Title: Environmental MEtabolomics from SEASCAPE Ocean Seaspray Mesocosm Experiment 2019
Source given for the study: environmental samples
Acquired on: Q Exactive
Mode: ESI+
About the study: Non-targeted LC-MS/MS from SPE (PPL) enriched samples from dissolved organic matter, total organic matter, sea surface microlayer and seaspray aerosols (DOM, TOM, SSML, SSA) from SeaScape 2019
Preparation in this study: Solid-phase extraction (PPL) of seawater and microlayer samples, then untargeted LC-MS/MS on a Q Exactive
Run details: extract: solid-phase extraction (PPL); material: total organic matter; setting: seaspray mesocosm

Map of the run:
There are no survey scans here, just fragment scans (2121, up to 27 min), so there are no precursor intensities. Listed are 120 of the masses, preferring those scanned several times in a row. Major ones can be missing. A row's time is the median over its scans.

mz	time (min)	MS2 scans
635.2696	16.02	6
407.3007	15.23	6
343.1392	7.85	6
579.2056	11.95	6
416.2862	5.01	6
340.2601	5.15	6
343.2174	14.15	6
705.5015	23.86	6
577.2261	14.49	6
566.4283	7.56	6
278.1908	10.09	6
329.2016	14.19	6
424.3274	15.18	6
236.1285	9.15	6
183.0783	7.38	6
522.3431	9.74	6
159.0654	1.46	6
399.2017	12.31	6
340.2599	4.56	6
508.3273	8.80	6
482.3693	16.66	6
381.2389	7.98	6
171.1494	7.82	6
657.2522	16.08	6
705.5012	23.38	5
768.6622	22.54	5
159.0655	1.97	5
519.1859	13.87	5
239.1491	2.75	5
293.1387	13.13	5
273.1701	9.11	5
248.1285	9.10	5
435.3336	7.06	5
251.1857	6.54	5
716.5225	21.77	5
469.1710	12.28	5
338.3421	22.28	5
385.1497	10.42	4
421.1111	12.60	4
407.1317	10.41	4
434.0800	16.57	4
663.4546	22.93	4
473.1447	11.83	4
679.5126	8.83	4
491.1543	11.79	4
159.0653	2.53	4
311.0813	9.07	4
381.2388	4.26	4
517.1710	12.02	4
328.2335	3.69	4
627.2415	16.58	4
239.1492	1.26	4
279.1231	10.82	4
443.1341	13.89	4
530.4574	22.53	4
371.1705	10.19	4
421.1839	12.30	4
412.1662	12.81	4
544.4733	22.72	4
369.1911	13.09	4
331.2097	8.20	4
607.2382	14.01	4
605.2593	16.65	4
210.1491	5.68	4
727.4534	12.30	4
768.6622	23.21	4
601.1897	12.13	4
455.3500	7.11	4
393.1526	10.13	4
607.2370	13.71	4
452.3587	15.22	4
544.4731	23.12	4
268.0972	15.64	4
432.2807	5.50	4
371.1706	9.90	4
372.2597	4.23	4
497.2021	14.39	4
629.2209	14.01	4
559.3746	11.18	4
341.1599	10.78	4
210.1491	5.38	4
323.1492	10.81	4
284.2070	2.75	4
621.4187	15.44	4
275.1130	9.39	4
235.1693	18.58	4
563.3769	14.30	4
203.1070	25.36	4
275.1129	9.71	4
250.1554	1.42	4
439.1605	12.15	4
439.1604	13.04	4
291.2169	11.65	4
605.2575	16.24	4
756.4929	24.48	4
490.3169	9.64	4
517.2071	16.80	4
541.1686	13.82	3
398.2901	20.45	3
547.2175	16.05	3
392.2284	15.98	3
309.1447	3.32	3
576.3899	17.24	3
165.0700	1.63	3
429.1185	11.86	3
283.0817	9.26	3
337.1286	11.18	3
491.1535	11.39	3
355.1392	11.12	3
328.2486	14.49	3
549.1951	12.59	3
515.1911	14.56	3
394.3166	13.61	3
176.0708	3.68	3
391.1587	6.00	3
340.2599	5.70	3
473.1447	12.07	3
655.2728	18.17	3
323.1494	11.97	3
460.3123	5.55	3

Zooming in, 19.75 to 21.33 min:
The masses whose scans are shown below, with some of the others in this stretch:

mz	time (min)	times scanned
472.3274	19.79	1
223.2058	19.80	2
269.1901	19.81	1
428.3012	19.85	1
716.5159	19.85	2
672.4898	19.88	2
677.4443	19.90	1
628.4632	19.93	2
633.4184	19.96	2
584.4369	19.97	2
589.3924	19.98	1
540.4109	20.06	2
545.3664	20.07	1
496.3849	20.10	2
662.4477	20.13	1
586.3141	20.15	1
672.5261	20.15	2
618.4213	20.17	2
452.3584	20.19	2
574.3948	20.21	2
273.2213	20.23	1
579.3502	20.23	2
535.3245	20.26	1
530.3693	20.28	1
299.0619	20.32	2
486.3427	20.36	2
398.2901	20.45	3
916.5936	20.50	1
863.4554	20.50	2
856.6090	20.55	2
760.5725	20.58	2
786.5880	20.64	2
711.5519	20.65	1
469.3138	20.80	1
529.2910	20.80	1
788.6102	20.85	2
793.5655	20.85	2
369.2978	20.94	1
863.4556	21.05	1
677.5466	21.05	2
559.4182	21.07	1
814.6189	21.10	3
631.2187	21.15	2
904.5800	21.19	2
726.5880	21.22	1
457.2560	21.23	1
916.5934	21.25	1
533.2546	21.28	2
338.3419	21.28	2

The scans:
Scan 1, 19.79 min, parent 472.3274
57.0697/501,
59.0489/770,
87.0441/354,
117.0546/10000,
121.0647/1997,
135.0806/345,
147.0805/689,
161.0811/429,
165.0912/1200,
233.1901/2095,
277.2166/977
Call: Ion C25H46NO7+, likely [M+NH4]+ of C25H42O7; structure open. Estimated probability 0.97. Likely class: Benzene and substituted derivatives.
Peaks:
- m/z 57.0697 C4H9+
- m/z 59.0489 C3H7O+
- m/z 117.0546 C5H9O3+
- m/z 121.0647 C8H9O+
- m/z 147.0805 C10H11O+
- m/z 161.0811 C7H13O4+
- m/z 165.0912 C10H13O2+
- m/z 233.1901 C16H25O+
- m/z 277.2166 C18H29O2+
Structure candidates for C25H42O7 [M+NH4]+, most likely first:
- COC(=O)COCCOCCOCCOCCOc1ccc(C(C)(C)CC(C)(C)C)cc1 (in silico) 0.21
- CCCCCCCCc1ccc(OCCOCCOCCOCCOCC(=O)OC)cc1 0.04
- other 0.75

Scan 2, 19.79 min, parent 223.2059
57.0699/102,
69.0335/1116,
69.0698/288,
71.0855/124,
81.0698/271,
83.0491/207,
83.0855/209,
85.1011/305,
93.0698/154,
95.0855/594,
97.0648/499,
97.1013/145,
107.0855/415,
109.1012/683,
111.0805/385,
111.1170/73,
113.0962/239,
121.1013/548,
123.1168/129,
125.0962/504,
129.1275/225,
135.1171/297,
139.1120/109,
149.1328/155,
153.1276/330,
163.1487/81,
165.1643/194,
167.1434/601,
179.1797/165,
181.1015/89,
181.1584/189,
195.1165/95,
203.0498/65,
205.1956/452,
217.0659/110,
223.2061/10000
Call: Ion C15H27O+, likely [M+H]+ of C15H26O; structure open. Estimated probability 0.72.
Peaks:
- m/z 57.0699 C4H9+
- m/z 69.0335 C4H5O+
- m/z 69.0698 C5H9+
- m/z 71.0855 C5H11+
- m/z 81.0698 C6H9+
- m/z 83.0491 C5H7O+
- m/z 83.0855 C6H11+
- m/z 85.1011 C6H13+
- m/z 93.0698 C7H9+
- m/z 95.0855 C7H11+
- m/z 97.0648 C6H9O+
- m/z 97.1013 C7H13+
- m/z 107.0855 C8H11+
- m/z 109.1012 C8H13+
- m/z 111.0805 C7H11O+
- m/z 111.1170 C8H15+
- m/z 113.0962 C7H13O+
- m/z 121.1013 C9H13+
- m/z 123.1168 C9H15+
- m/z 125.0962 C8H13O+ (loss of C7H14)
- m/z 129.1275 C8H17O+ (loss of C7H10)
- m/z 135.1171 C10H15+ (loss of C5H12O)
- m/z 139.1120 C9H15O+ (loss of C6H12)
- m/z 149.1328 C11H17+ (loss of C4H10O)
- m/z 153.1276 C10H17O+ (loss of C5H10)
- m/z 163.1487 C12H19+ (loss of C3H8O)
- m/z 165.1643 C12H21+ (loss of C3H6O)
- m/z 167.1434 C11H19O+ (loss of C4H8)
- m/z 179.1797 C13H23+ (loss of C2H4O)
- m/z 181.1584 C12H21O+ (loss of C3H6)
- m/z 205.1956 C15H25+ (loss of H2O)
- m/z 223.2061 C15H27O+ (precursor)

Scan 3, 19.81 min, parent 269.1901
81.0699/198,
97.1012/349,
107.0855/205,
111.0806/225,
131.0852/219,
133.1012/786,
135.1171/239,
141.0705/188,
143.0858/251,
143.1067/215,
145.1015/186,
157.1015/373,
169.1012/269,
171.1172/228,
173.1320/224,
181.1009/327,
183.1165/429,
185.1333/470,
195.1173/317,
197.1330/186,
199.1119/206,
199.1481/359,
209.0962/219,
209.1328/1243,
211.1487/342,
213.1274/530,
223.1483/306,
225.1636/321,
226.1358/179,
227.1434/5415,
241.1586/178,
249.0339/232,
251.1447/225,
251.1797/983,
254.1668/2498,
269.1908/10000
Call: The ion is C19H25O+. Estimated probability 1.00.
Peaks:
- m/z 97.1012 C7H13+
- m/z 111.0806 C7H11O+
- m/z 131.0852 C10H11+
- m/z 133.1012 C10H13+
- m/z 135.1171 C10H15+
- m/z 143.0858 C11H11+
- m/z 157.1015 C12H13+
- m/z 169.1012 C13H13+
- m/z 171.1172 C13H15+ (loss of C6H10O)
- m/z 173.1320 C13H17+ (loss of C6H8O)
- m/z 181.1009 C14H13+ (loss of C5H12O)
- m/z 183.1165 C14H15+ (loss of C5H10O)
- m/z 185.1333 C14H17+ (loss of C5H8O)
- m/z 195.1173 C15H15+ (loss of C4H10O)
- m/z 199.1481 C15H19+ (loss of C4H6O)
- m/z 209.1328 C16H17+ (loss of C3H8O)
- m/z 211.1487 C16H19+ (loss of C3H6O)
- m/z 213.1274 C15H17O+ (loss of C4H8)
- m/z 223.1483 C17H19+ (loss of C2H6O)
- m/z 225.1636 C17H21+ (loss of C2H4O)
- m/z 227.1434 C16H19O+ (loss of C3H6)
- m/z 251.1797 C19H23+ (loss of H2O)
- m/z 254.1668 C18H22O+•
- m/z 269.1908 C19H25O+ (precursor)

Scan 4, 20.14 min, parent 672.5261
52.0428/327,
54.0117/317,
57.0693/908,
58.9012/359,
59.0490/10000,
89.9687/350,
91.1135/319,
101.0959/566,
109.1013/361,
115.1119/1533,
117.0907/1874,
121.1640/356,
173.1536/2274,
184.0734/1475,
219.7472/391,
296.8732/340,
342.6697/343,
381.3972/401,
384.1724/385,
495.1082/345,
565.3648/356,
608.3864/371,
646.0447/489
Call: Ion C34H74NO11+, likely [M+NH4]+ of C34H70O11; structure open. Estimated probability 0.93. Likely class: Organooxygen compounds.
Peaks:
- m/z 57.0693 C4H9+
- m/z 59.0490 C3H7O+
- m/z 101.0959 C6H13O+
- m/z 115.1119 C7H15O+
- m/z 117.0907 C6H13O2+
- m/z 173.1536 C10H21O2+
Structure candidates for C34H70O11 [M+NH4]+, most likely first:
- CCCCOC(C)COC(C)COC(C)COC(C)COC(C)COC(C)COC(C)COC(C)COC(C)COC(C)CO 0.20
- CCCCOCC(C)OCC(C)OCC(C)OCC(C)OCC(C)OCC(C)OCC(C)OCC(C)OCC(C)OCC(C)O (in silico) 0.18
- other 0.62

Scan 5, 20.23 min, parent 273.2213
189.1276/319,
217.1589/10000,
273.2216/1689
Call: The ion is C19H29O+. Estimated probability 0.99.
Peaks:
- m/z 217.1589 C15H21O+ (loss of C4H8)
- m/z 273.2216 C19H29O+ (precursor)

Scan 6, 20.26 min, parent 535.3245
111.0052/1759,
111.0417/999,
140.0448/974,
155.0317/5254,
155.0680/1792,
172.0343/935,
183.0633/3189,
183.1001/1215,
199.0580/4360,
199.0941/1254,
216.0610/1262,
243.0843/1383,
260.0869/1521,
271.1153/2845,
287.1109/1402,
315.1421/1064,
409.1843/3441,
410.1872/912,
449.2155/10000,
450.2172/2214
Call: Ion C28H48NaO8+, likely [M+Na]+ of C28H48O8; structure open. Estimated probability 0.94. Likely class: Benzene and substituted derivatives.
Peaks:
- m/z 111.0052 C3H4NaO3+
- m/z 111.0417 C4H8NaO2+
- m/z 155.0317 C5H8NaO4+
- m/z 155.0680 C6H12NaO3+
- m/z 183.0633 C7H12NaO4+
- m/z 183.1001 C8H16NaO3+
- m/z 199.0580 C7H12NaO5+
- m/z 199.0941 C8H16NaO4+
- m/z 243.0843 C9H16NaO6+
- m/z 271.1153 C11H20NaO6+
- m/z 287.1109 C11H20NaO7+
- m/z 315.1421 C13H24NaO7+
- m/z 409.1843 C19H30NaO8+
- m/z 449.2155 C22H34NaO8+ (loss of C6H14)

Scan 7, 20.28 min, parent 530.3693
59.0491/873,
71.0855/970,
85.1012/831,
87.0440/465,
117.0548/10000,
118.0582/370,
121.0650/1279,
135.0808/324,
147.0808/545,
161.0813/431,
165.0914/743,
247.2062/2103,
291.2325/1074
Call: Elutes with scan 6, and the two masses fit one molecule, C28H48O8, as [M+Na]+ there and [M+NH4]+ here. [M+NH4]+ of C28H48O8; a weak lead is CCCCCCCCCc1ccc(OCCOCCOCCOCCOCCOCC(=O)OC)cc1 or something close to it. Estimated probability 0.51.
Peaks:
- m/z 59.0491 C3H7O+
- m/z 71.0855 C5H11+
- m/z 85.1012 C6H13+
- m/z 87.0440 C4H7O2+
- m/z 117.0548 C5H9O3+
- m/z 121.0650 C8H9O+
- m/z 147.0808 C10H11O+
- m/z 161.0813 C7H13O4+
- m/z 165.0914 C10H13O2+
- m/z 247.2062 C17H27O+
- m/z 291.2325 C19H31O2+
Structure candidates for C28H48O8 [M+NH4]+, most likely first:
- CCCCCCCCCc1ccc(OCCOCCOCCOCCOCCOCC(=O)OC)cc1 0.27
- CCCCCCC(C)(C)c1ccc(OCCOCCOCCOCCOCCOCC(=O)OC)cc1 (in silico) 0.09
- other 0.64

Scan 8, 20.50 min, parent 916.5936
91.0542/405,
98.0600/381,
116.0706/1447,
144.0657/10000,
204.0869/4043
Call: By mass alone: 144.0657 C6H10NO3+, 116.0706 C5H10NO2+.

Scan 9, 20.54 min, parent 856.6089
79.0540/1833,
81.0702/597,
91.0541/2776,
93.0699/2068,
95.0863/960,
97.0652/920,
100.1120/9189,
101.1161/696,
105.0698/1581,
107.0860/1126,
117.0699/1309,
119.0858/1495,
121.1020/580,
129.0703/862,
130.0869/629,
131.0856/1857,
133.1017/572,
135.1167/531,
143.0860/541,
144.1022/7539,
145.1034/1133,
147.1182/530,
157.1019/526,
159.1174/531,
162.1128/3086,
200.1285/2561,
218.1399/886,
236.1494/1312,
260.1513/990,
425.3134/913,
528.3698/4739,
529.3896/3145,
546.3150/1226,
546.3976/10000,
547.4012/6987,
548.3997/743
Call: [M+H]+ of DGTS 44:12, C54H81NO7 (rule-based lipid annotation).
Peaks:
- m/z 79.0540 C6H7+
- m/z 81.0702 C6H9+
- m/z 91.0541 C7H7+
- m/z 93.0699 C7H9+
- m/z 95.0863 C7H11+
- m/z 97.0652 C6H9O+
- m/z 100.1120 C6H14N+
- m/z 105.0698 C8H9+
- m/z 107.0860 C8H11+
- m/z 117.0699 C9H9+
- m/z 119.0858 C9H11+
- m/z 121.1020 C9H13+
- m/z 129.0703 C10H9+
- m/z 130.0869 C6H12NO2+
- m/z 131.0856 C10H11+
- m/z 133.1017 C10H13+
- m/z 135.1167 C10H15+
- m/z 143.0860 C11H11+
- m/z 144.1022 C7H14NO2+
- m/z 157.1019 C12H13+
- m/z 159.1174 C12H15+
- m/z 162.1128 C7H16NO3+
- m/z 200.1285 C10H18NO3+
- m/z 236.1494 C10H22NO5+
- m/z 528.3698 C32H50NO5+
- m/z 529.3896 C33H53O5+
- m/z 547.4012 C33H55O6+

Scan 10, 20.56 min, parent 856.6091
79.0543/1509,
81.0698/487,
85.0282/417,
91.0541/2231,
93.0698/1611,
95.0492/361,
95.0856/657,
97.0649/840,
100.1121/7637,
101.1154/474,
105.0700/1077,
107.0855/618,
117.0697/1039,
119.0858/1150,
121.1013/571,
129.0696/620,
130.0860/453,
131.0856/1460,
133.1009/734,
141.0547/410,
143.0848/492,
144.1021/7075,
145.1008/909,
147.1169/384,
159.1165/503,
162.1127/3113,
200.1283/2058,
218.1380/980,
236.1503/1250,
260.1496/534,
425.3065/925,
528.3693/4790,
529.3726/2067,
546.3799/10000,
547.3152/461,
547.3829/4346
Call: Level 3: DGTS 44:12 | C54H81NO7 | [M+H]+.
Peaks:
- m/z 79.0543 C6H7+
- m/z 81.0698 C6H9+
- m/z 85.0282 C4H5O2+
- m/z 91.0541 C7H7+
- m/z 93.0698 C7H9+
- m/z 95.0856 C7H11+
- m/z 97.0649 C6H9O+
- m/z 100.1121 C6H14N+
- m/z 105.0700 C8H9+
- m/z 107.0855 C8H11+
- m/z 117.0697 C9H9+
- m/z 119.0858 C9H11+
- m/z 121.1013 C9H13+
- m/z 129.0696 C10H9+
- m/z 130.0860 C6H12NO2+
- m/z 131.0856 C10H11+
- m/z 133.1009 C10H13+
- m/z 141.0547 C7H9O3+
- m/z 143.0848 C11H11+
- m/z 144.1021 C7H14NO2+
- m/z 145.1008 C11H13+
- m/z 159.1165 C12H15+
- m/z 162.1127 C7H16NO3+
- m/z 200.1283 C10H18NO3+
- m/z 218.1380 C10H20NO4+
- m/z 236.1503 C10H22NO5+
- m/z 260.1496 C12H22NO5+
- m/z 425.3065 C28H41O3+
- m/z 528.3693 C32H50NO5+
- m/z 546.3799 C32H52NO6+

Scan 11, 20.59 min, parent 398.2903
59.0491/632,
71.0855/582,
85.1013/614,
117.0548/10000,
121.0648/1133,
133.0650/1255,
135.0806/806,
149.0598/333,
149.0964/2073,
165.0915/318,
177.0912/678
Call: Ion C22H40NO5+, likely [M+NH4]+ of C22H36O5; structure open. Estimated probability 0.97. Likely class: Phenol ethers.
Peaks:
- m/z 59.0491 C3H7O+
- m/z 71.0855 C5H11+
- m/z 85.1013 C6H13+
- m/z 117.0548 C5H9O3+
- m/z 121.0648 C8H9O+
- m/z 133.0650 C9H9O+
- m/z 135.0806 C9H11O+
- m/z 149.0964 C10H13O+
- m/z 177.0912 C11H13O2+

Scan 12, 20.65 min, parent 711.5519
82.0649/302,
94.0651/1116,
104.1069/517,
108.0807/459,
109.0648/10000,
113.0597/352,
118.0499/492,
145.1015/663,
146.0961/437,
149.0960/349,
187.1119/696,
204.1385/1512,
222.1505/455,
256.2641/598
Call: Candidate ion formulas, none certain: C40H75N2O8+ 0.76. If C40H75N2O8+: fragments: 256.2641 C16H34NO+, 204.1385 C13H18NO+, 187.1119 C13H15O+, 146.0961 C10H12N+, 145.1015 C11H13+, 118.0499 C4H8NO3+, 109.0648 C7H9O+, 108.0807 C7H10N+, 104.1069 C5H14NO+, 94.0651 C6H8N+.

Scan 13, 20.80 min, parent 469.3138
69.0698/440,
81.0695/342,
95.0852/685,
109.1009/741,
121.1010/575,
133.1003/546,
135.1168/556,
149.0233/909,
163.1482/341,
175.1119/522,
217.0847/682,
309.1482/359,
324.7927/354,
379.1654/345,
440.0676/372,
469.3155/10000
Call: Tentative composition C24H46NaO7+. Another ion of the same compound would help confirm this. Estimated probability 0.81.
Peaks:
- m/z 69.0698 C5H9+
- m/z 81.0695 C6H9+
- m/z 95.0852 C7H11+
- m/z 109.1009 C8H13+
- m/z 121.1010 C9H13+
- m/z 133.1003 C10H13+
- m/z 135.1168 C10H15+
- m/z 149.0233 C8H5O3+
- m/z 163.1482 C12H19+
- m/z 175.1119 C12H15O+
- m/z 469.3155 C24H46NaO7+ (precursor)

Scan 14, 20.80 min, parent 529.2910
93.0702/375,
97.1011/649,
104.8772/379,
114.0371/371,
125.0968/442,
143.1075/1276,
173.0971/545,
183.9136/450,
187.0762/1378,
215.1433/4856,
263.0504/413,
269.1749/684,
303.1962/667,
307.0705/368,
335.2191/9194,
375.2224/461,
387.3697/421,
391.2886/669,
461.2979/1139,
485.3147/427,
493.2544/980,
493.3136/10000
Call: Mass differences fit HCl to 493.3136. By mass alone: 97.1011 C7H13+.

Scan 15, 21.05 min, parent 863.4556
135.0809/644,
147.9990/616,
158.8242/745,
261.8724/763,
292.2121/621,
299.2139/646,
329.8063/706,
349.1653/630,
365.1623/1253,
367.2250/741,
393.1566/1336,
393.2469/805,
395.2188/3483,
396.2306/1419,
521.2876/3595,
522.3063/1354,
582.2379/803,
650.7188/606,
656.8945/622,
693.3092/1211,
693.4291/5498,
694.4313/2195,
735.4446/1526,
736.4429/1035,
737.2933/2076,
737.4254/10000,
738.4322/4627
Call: Ion C47H68NaO13+, likely [M+Na]+ of C47H68O13; structure open. Another ion of the same compound would help confirm this. Estimated probability 0.92.
Peaks:
- m/z 135.0809 C9H11O+
- m/z 349.1653 C19H25O6+
- m/z 367.2250 C22H32NaO3+
- m/z 395.2188 C23H32NaO4+
- m/z 396.2306 C25H32O4+•
- m/z 521.2876 C30H42NaO6+

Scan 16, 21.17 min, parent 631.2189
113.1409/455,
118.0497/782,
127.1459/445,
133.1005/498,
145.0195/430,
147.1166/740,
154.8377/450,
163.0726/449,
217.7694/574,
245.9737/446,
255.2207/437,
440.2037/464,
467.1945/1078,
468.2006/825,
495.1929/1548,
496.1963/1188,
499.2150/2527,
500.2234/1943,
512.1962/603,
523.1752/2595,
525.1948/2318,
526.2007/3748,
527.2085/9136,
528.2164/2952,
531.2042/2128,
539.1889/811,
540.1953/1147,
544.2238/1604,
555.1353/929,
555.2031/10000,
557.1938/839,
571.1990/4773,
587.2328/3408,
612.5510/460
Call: Ion C36H31N4O7+, likely [M+H]+ of C36H30N4O7; structure open. Estimated probability 0.92. Likely class: Tetrapyrroles and derivatives.
Peaks:
- m/z 118.0497 C4H8NO3+
- m/z 133.1005 C10H13+
- m/z 147.1166 C11H15+
- m/z 495.1929 C30H27N2O5+
- m/z 499.2150 C34H29NO3+•
- m/z 500.2234 C34H30NO3+
- m/z 512.1962 C33H26N3O3+
- m/z 525.1948 C35H27NO4+•
- m/z 526.2007 C35H28NO4+
- m/z 528.2164 C35H30NO4+
- m/z 544.2238 C34H30N3O4+ (loss of C2HNO3)
- m/z 555.2031 C34H27N4O4+ (loss of C2H4O3)
- m/z 571.1990 C34H27N4O5+ (loss of C2H4O2)
Structure candidates for C36H30N4O7 [M+H]+, most likely first:
- C=CC1=C(C(=O)OC)c2cc3[nH]c(cc4nc(c5c6[nH]c(cc1n2)c(C)c6C(=O)C5C(=O)OC)C(C=CC(=O)O)=C4C)c(C)c3C=C 0.24
- C=CC1=C(C(=O)OC)c2cc3[nH]c(cc4nc(c5c6[nH]c(cc1n2)c(C)c6C(=O)C5C(=O)O)C(C=CC(=O)OC)=C4C)c(C)c3C=C (in silico) 0.09
- C=CC1=C(C)C2=CC3=NC(=C4C5=NC(=C(C)C5=C(O)C4C(=O)OC)C=c4[nH]c(c(CC(=O)O)c4C=C)=CC1=N2)C(C=CC(=O)O)=C3C 0.04
- other 0.63

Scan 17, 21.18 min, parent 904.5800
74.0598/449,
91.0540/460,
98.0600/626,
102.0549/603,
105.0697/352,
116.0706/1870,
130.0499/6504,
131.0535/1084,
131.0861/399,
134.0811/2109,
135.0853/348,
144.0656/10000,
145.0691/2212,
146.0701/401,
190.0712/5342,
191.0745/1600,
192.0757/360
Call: By mass alone: 144.0656 C6H10NO3+, 134.0811 C5H12NO3+, 130.0499 C5H8NO3+, 116.0706 C5H10NO2+, 102.0549 C4H8NO2+, 98.0600 C5H8NO+.

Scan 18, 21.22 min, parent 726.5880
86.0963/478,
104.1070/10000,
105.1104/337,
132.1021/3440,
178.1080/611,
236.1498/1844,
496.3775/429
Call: Tentative composition C42H80NO8+.
Peaks:
- m/z 86.0963 C5H12N+
- m/z 104.1070 C5H14NO+
- m/z 132.1021 C6H14NO2+
- m/z 178.1080 C7H16NO4+
- m/z 236.1498 C10H22NO5+

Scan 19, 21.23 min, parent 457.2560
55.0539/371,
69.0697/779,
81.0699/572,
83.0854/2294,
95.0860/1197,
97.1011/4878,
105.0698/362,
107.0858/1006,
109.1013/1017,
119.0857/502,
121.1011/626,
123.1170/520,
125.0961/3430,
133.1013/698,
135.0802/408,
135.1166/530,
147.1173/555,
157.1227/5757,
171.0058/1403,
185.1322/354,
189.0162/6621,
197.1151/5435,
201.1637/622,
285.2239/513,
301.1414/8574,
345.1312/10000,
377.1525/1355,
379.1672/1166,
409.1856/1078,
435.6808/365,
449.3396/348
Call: Ion C25H38NaO6+, likely [M+Na]+ of C25H38O6; structure open. Estimated probability 0.94. Likely class: Benzene and substituted derivatives.
Peaks:
- m/z 69.0697 C5H9+
- m/z 81.0699 C6H9+
- m/z 83.0854 C6H11+
- m/z 95.0860 C7H11+
- m/z 97.1011 C7H13+
- m/z 107.0858 C8H11+
- m/z 109.1013 C8H13+
- m/z 119.0857 C9H11+
- m/z 121.1011 C9H13+
- m/z 123.1170 C9H15+
- m/z 125.0961 C8H13O+
- m/z 133.1013 C10H13+
- m/z 135.0802 C9H11O+
- m/z 135.1166 C10H15+
- m/z 147.1173 C11H15+
- m/z 157.1227 C9H17O2+
- m/z 189.0162 C8H6NaO4+
- m/z 197.1151 C9H18NaO3+
- m/z 201.1637 C15H21+
- m/z 301.1414 C16H22NaO4+
- m/z 345.1312 C17H22NaO6+

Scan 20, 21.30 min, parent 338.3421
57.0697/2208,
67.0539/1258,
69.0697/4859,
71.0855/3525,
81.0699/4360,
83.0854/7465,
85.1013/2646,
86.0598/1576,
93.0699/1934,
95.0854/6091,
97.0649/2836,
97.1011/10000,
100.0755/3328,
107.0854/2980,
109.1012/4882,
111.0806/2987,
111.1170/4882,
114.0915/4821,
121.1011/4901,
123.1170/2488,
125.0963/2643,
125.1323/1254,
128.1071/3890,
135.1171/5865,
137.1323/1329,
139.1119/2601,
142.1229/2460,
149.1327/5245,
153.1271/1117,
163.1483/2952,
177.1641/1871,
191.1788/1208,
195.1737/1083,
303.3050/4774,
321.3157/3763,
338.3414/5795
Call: FA 22:1 amide, C22H43NO, [M+H]+ (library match). (fatty acid amide).
Peaks:
- m/z 57.0697 C4H9+
- m/z 67.0539 C5H7+
- m/z 69.0697 C5H9+
- m/z 71.0855 C5H11+
- m/z 81.0699 C6H9+
- m/z 83.0854 C6H11+
- m/z 85.1013 C6H13+
- m/z 86.0598 C4H8NO+
- m/z 93.0699 C7H9+
- m/z 95.0854 C7H11+
- m/z 97.0649 C6H9O+
- m/z 97.1011 C7H13+
- m/z 100.0755 C5H10NO+
- m/z 107.0854 C8H11+
- m/z 109.1012 C8H13+
- m/z 111.0806 C7H11O+
- m/z 111.1170 C8H15+
- m/z 114.0915 C6H12NO+
- m/z 121.1011 C9H13+
- m/z 123.1170 C9H15+
- m/z 125.0963 C8H13O+
- m/z 125.1323 C9H17+
- m/z 128.1071 C7H14NO+
- m/z 135.1171 C10H15+
- m/z 137.1323 C10H17+
- m/z 139.1119 C9H15O+
- m/z 142.1229 C8H16NO+
- m/z 149.1327 C11H17+
- m/z 153.1271 C10H17O+
- m/z 163.1483 C12H19+
- m/z 177.1641 C13H21+
- m/z 303.3050 C22H39+ (loss of H2O + NH3)
- m/z 321.3157 C22H41O+ (loss of NH3)
- m/z 338.3414 C22H44NO+ (precursor)

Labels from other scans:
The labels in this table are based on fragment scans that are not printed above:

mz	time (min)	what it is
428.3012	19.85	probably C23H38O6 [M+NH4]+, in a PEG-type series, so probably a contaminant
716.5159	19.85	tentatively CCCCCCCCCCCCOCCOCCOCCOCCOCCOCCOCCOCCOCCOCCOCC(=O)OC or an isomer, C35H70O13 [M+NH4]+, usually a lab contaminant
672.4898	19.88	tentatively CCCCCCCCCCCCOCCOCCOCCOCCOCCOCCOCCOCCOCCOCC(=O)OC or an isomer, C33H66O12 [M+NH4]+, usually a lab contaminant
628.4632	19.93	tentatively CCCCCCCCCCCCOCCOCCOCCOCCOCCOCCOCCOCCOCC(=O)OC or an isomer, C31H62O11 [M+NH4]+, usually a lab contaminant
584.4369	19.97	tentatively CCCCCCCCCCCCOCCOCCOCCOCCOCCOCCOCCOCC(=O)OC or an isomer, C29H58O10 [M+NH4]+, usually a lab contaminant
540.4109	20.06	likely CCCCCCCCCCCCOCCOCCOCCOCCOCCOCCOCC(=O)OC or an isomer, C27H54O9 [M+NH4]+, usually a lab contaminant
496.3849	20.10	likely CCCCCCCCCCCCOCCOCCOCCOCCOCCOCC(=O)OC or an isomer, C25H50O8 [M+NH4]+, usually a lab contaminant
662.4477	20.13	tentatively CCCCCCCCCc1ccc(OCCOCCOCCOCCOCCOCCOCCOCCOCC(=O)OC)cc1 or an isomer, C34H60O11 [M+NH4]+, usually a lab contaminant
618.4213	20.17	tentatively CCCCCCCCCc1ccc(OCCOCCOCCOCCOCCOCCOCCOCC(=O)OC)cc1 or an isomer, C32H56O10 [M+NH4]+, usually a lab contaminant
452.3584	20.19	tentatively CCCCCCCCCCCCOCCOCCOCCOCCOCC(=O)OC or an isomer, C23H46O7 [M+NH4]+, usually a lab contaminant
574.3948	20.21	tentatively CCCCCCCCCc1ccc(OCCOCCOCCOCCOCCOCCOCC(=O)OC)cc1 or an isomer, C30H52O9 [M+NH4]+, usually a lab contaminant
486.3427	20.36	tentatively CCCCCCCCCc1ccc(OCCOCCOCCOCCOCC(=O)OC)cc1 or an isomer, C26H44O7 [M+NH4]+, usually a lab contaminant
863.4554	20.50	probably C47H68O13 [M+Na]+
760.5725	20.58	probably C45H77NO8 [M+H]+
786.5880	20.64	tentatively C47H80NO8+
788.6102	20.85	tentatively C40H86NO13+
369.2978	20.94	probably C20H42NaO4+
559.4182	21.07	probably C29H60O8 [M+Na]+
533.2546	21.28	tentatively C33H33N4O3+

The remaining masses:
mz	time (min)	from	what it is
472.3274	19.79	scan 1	probably C25H42O7 [M+NH4]+, in a PEG-type series, so probably a contaminant
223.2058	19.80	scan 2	probably C15H26O [M+H]+
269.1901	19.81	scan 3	C19H25O+
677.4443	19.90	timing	probably [M+Na]+ of the molecule that gives 672.4898 (C33H66O12), usually a lab contaminant
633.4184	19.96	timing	probably [M+Na]+ of the molecule that gives 628.4632 (C31H62O11), usually a lab contaminant
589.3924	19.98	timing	probably [M+Na]+ of the molecule that gives 584.4369 (tentatively CCCCCCCCCCCCOCCOCCOCCOCCOCCOCCOCCOCC(=O)OC or an isomer), usually a lab contaminant
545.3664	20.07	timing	probably [M+Na]+ of the molecule that gives 540.4109 (likely CCCCCCCCCCCCOCCOCCOCCOCCOCCOCCOCC(=O)OC or an isomer), usually a lab contaminant
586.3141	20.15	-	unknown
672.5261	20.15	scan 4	probably C34H70O11 [M+NH4]+
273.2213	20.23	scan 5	C19H29O+
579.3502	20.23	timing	probably [M+Na]+ of the molecule that gives 574.3948 (C30H52O9), usually a lab contaminant
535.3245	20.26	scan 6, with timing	probably [M+Na]+ of the molecule that gives 530.3693 (tentatively CCCCCCCCCc1ccc(OCCOCCOCCOCCOCCOCC(=O)OC)cc1 or an isomer), usually a lab contaminant
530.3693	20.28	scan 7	tentatively CCCCCCCCCc1ccc(OCCOCCOCCOCCOCCOCC(=O)OC)cc1 or an isomer, C28H48O8 [M+NH4]+, usually a lab contaminant
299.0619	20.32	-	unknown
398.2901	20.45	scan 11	probably C22H36O5 [M+NH4]+, in a PEG-type series, so probably a contaminant
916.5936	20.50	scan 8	unknown
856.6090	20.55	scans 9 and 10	DGTS 44:12, C54H81NO7 [M+H]+
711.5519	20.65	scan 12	unknown
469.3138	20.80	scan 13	tentatively C24H46NaO7+
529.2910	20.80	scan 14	unknown
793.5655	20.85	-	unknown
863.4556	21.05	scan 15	probably C47H68O13 [M+Na]+
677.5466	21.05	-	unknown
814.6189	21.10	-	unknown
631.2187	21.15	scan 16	probably C36H30N4O7 [M+H]+
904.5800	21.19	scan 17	unknown
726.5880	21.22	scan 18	tentatively C42H80NO8+
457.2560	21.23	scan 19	probably C25H38O6 [M+Na]+
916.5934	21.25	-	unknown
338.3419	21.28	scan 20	putatively FA 22:1 amide, C22H43NO [M+H]+, usually a lab contaminant

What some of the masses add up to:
- At 19.88 min, 2 masses probably come from one molecule, tentatively CCCCCCCCCCCCOCCOCCOCCOCCOCCOCCOCCOCCOCCOCC(=O)OC or an isomer (C33H66O12), usually a lab contaminant: 672.4898 [M+NH4]+ and 677.4443 [M+Na]+.
- At 19.93 min, 2 masses probably come from one molecule, tentatively CCCCCCCCCCCCOCCOCCOCCOCCOCCOCCOCCOCCOCC(=O)OC or an isomer (C31H62O11), usually a lab contaminant: 628.4632 [M+NH4]+ and 633.4184 [M+Na]+.
- At 19.97 min, 2 masses probably come from one molecule, tentatively CCCCCCCCCCCCOCCOCCOCCOCCOCCOCCOCCOCC(=O)OC or an isomer (C29H58O10), usually a lab contaminant: 584.4369 [M+NH4]+ and 589.3924 [M+Na]+.
- At 20.06 min, 2 masses probably come from one molecule, likely CCCCCCCCCCCCOCCOCCOCCOCCOCCOCCOCC(=O)OC or an isomer (C27H54O9), usually a lab contaminant: 540.4109 [M+NH4]+ and 545.3664 [M+Na]+.
- At 20.21 min, 2 masses probably come from one molecule, tentatively CCCCCCCCCc1ccc(OCCOCCOCCOCCOCCOCCOCC(=O)OC)cc1 or an isomer (C30H52O9), usually a lab contaminant: 574.3948 [M+NH4]+ and 579.3502 [M+Na]+.
- At 20.28 min, 2 masses probably come from one molecule, tentatively CCCCCCCCCc1ccc(OCCOCCOCCOCCOCCOCC(=O)OC)cc1 or an isomer (C28H48O8), usually a lab contaminant: 530.3693 [M+NH4]+ and 535.3245 [M+Na]+.